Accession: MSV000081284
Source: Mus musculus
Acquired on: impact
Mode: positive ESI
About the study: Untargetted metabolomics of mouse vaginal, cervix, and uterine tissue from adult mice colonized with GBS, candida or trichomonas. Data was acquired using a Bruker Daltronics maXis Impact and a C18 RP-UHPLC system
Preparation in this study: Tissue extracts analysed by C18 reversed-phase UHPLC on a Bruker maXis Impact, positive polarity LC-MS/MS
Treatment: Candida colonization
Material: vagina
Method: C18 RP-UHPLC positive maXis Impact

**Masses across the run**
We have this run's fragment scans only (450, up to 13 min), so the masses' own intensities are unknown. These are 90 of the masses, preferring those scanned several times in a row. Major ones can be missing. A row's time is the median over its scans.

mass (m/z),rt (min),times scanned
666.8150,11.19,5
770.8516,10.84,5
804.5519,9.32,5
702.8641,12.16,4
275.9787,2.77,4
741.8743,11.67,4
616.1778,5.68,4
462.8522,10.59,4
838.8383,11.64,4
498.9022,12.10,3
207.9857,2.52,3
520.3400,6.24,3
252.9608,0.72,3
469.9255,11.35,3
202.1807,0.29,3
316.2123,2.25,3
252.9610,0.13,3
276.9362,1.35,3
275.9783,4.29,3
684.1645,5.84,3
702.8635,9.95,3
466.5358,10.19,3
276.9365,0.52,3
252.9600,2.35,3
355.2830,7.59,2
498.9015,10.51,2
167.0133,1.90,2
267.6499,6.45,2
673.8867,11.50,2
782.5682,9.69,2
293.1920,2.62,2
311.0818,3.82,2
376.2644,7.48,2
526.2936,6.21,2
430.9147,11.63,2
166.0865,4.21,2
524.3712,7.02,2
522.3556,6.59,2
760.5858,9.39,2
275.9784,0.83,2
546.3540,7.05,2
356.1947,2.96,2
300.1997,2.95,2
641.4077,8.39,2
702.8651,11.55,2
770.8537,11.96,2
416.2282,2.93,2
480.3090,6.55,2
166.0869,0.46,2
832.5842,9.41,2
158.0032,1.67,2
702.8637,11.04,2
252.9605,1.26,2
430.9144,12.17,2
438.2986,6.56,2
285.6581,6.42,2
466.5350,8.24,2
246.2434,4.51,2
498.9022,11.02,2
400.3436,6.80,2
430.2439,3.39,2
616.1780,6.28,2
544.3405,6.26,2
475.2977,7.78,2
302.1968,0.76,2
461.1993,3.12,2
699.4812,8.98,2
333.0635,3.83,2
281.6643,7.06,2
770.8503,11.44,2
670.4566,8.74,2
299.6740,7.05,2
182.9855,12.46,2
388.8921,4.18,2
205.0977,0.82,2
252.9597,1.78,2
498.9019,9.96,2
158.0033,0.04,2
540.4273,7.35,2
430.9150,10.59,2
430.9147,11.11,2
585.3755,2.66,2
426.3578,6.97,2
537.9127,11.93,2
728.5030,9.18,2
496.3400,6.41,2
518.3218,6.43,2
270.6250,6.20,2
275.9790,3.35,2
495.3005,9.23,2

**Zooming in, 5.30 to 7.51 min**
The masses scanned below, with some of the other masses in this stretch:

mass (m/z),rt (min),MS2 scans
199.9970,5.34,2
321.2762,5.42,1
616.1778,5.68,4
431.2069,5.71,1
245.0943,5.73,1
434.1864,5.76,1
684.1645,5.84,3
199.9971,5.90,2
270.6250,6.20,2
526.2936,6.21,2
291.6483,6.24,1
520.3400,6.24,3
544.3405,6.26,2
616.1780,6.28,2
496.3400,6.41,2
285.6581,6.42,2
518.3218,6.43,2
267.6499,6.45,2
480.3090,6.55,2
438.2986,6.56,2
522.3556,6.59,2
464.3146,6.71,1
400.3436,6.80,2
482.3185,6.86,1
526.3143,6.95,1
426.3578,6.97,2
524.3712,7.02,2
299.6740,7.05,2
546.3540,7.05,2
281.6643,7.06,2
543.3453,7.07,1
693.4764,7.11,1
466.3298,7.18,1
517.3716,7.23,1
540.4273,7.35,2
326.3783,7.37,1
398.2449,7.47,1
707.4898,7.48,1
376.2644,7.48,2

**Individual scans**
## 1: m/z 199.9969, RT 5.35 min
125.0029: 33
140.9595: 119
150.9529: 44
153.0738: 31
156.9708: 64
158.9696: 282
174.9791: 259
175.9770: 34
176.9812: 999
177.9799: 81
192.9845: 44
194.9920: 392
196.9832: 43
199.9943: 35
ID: Likely inorganic or metal-containing ion. (p = 0.80)

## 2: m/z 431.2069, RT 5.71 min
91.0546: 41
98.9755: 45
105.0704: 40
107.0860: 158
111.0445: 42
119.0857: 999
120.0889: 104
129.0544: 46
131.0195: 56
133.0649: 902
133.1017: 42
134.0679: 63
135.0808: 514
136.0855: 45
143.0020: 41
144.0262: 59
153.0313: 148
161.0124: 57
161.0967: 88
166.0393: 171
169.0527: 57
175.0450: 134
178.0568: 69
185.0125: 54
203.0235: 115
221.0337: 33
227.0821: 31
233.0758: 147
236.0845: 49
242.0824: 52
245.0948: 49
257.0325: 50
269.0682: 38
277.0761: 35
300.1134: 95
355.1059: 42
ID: Likely formula C24H30O7 ([M+H]+, ion C24H31O7+). (p = 0.84).
Peak assignments:
  91.0546 C7H7+
  107.0860 C8H11+
  111.0445 C6H7O2+
  119.0857 C9H11+
  129.0544 C6H9O3+
  133.0649 C9H9O+
  133.1017 C10H13+
  135.0808 C9H11O+
  161.0967 C11H13O+

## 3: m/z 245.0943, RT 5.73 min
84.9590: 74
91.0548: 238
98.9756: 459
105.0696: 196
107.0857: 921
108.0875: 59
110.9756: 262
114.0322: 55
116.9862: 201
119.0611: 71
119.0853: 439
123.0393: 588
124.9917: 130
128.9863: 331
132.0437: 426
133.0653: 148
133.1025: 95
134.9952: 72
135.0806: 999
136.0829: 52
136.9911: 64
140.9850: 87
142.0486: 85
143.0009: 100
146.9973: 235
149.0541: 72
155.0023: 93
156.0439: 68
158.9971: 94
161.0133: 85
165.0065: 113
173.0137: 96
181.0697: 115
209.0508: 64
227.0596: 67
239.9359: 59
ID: No formula scored well. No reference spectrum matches.

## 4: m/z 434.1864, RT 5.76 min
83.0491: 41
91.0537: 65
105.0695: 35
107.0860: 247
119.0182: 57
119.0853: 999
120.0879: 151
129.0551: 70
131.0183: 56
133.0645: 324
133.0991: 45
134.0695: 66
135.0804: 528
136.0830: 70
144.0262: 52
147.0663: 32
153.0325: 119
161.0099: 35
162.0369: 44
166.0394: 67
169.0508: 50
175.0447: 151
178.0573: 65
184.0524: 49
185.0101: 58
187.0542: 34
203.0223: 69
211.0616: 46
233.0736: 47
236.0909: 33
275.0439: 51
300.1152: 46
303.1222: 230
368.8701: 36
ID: No formula scored well. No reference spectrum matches.

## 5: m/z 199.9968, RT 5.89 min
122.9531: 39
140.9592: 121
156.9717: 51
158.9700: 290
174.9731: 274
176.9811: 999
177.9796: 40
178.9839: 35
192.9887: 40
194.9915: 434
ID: Likely inorganic or metal-containing ion. This scan alone may not settle the call. (p = 0.68)

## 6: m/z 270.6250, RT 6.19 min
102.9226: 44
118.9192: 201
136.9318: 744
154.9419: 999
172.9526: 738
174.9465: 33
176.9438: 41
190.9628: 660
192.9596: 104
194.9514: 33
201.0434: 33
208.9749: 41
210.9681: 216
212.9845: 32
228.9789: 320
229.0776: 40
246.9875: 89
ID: Likely inorganic or metal-containing ion. (p = 0.80)

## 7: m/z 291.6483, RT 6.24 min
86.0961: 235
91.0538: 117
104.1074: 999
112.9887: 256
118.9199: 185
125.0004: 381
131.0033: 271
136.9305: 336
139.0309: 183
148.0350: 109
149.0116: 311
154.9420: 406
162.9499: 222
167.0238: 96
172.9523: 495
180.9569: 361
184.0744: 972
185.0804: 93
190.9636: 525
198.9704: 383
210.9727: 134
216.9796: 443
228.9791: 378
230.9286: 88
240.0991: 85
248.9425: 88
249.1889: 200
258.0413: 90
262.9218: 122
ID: No formula scored well. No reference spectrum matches.

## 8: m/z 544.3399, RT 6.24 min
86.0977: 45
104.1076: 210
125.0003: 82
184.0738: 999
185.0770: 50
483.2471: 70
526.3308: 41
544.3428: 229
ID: Probably LPC 20:4, C28H50NO7P, as [M+H]+. (p = 0.88).
Peak assignments:
  104.1076 C5H14NO+
  125.0003 C2H6O4P+
  184.0738 C5H15NO4P+
  526.3308 C28H49NO6P+ (H2O lost)
  544.3428 C28H51NO7P+ precursor

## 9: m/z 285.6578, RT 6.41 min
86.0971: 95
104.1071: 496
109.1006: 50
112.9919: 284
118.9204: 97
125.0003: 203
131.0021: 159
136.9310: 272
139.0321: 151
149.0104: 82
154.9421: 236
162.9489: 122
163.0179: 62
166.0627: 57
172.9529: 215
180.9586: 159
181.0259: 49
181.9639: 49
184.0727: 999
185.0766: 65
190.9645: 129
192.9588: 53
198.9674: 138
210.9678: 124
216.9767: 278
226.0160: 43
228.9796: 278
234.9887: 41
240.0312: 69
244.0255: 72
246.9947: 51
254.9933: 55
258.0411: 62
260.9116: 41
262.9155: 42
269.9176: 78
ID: Likely inorganic or metal-containing ion. This scan alone may not settle the call. (p = 0.78)

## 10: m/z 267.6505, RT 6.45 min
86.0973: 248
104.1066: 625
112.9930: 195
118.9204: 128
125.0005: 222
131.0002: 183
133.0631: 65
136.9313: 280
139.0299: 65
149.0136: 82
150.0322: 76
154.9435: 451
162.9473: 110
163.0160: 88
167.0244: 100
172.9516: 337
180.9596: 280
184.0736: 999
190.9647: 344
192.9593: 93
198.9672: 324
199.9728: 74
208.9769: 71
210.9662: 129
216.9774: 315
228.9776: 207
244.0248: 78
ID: No formula scored well. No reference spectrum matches.

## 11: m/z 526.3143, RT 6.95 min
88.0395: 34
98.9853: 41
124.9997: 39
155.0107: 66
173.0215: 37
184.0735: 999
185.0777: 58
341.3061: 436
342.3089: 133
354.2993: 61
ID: A weak lead: LPS 18:0, C24H48NO9P, [M+H]+. (p = 0.57).
Peak assignments:
  98.9853 H4O4P+
  155.0107 C3H8O5P+
  184.0735 C5H15NO4P+
  341.3061 C21H41O3+

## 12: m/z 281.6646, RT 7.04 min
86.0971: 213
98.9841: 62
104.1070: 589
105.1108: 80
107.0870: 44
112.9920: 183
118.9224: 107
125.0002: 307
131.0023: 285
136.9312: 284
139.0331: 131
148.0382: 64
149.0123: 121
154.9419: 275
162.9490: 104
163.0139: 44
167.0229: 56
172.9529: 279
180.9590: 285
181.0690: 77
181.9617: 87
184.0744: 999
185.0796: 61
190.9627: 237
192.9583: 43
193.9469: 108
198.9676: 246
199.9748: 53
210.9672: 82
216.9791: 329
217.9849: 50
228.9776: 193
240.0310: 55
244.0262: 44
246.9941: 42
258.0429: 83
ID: No formula scored well. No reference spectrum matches.

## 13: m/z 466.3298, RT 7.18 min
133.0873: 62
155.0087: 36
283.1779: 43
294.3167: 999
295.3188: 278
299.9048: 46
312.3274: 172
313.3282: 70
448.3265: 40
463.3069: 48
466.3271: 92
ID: Probably LPE O-18:1, C23H48NO6P, as [M+H]+. This scan alone may not settle the call. (p = 0.84).
Peak assignments:
  294.3167 C20H40N+
  312.3274 C20H42NO+
  466.3271 C23H49NO6P+ precursor

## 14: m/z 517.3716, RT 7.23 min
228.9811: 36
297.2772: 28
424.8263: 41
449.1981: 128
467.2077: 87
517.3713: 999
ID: Tentative composition C26H54NaO8+. Another ion of the same compound would help confirm this.

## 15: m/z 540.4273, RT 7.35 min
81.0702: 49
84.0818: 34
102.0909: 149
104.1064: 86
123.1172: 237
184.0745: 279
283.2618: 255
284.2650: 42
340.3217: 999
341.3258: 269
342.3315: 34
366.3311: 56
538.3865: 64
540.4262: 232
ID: Likely formula C31H57NO6 ([M+H]+, ion C31H58NO6+). (p = 0.76). Likely class: Fatty Acyls. This scan alone may not settle the call.
Chance of each structure for C31H57NO6 [M+H]+:
  CCCCCCCCCCCCCCCC(=O)OCCN1C(C)(C)CC(OC(=O)CCC(=O)O)CC1(C)C (in silico) 0.18
  other 0.82
Peak assignments:
  81.0702 C6H9+
  102.0909 C5H12NO+
  104.1064 C5H14NO+
  123.1172 C9H15+
  340.3217 C21H42NO2+
  540.4262 C31H58NO6+ precursor

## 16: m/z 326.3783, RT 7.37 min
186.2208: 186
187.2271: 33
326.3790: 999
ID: Ion formula C22H48N+; adduct and structure open. This scan alone may not settle the call.

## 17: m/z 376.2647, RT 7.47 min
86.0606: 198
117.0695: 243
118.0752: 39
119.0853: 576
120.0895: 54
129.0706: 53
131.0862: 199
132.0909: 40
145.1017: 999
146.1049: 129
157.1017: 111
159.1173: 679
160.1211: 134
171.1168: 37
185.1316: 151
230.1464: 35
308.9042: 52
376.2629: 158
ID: Likely formula C26H33NO ([M+H]+, ion C26H34NO+). (p = 0.88).
Peak assignments:
  86.0606 C4H8NO+
  117.0695 C9H9+
  119.0853 C9H11+
  129.0706 C10H9+
  131.0862 C10H11+
  145.1017 C11H13+
  157.1017 C12H13+
  159.1173 C12H15+
  376.2629 C26H34NO+ precursor

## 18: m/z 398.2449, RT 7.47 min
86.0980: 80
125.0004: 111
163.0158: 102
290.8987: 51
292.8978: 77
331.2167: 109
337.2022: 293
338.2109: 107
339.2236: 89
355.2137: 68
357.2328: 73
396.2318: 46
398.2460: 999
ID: Appears at about the same time as scan 17, and the two masses fit one molecule, C26H33NO, as [M+H]+ there and [M+Na]+ here. That would make the ion C26H33NNaO+.

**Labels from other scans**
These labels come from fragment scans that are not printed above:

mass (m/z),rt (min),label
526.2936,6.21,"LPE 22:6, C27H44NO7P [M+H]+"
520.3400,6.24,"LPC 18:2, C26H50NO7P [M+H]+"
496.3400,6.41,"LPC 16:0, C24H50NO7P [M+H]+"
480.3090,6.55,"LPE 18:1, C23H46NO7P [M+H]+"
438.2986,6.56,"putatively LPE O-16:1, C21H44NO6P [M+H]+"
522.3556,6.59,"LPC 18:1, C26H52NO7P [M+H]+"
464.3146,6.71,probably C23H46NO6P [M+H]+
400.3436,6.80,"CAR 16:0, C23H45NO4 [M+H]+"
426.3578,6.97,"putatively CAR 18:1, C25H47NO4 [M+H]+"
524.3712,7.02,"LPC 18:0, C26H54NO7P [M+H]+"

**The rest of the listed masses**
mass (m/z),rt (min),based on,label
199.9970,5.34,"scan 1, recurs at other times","probably an inorganic or metal-containing ion (perhaps background, or a peak's tail)"
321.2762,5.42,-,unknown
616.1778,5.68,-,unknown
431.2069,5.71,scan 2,probably C24H30O7 [M+H]+
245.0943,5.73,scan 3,unknown
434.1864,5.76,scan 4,unknown
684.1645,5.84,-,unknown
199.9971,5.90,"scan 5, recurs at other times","probably an inorganic or metal-containing ion (perhaps background, or a peak's tail)"
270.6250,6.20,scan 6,probably an inorganic or metal-containing ion
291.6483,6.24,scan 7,unknown
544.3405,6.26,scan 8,"likely LPC 20:4, C28H50NO7P [M+H]+"
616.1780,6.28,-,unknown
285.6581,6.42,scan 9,probably an inorganic or metal-containing ion
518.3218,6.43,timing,probably [M+Na]+ of the molecule that gives 496.3400 (LPC 16:0)
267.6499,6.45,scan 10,unknown
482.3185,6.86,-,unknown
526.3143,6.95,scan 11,"tentatively LPS 18:0, C24H48NO9P [M+H]+"
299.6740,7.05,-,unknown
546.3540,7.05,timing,probably [M+Na]+ of the molecule that gives 524.3712 (LPC 18:0)
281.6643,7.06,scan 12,unknown
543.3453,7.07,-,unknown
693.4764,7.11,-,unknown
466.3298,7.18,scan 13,"likely LPE O-18:1, C23H48NO6P [M+H]+"
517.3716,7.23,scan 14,tentatively C26H54NaO8+
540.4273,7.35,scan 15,probably C31H57NO6 [M+H]+
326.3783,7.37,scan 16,probably C22H48N+
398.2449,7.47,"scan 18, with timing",probably [M+Na]+ of the molecule that gives 376.2644 (C26H33NO)
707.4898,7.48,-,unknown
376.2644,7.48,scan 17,probably C26H33NO [M+H]+

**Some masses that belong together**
- At 6.41 min, 2 masses probably come from one molecule, LPC 16:0 (C24H50NO7P): 496.3400 [M+H]+ and 518.3218 [M+Na]+.
- At 7.02 min, 2 masses probably come from one molecule, LPC 18:0 (C26H54NO7P): 524.3712 [M+H]+ and 546.3540 [M+Na]+.
- At 7.48 min, 2 masses probably come from one molecule, C26H33NO: 376.2644 [M+H]+ and 398.2449 [M+Na]+.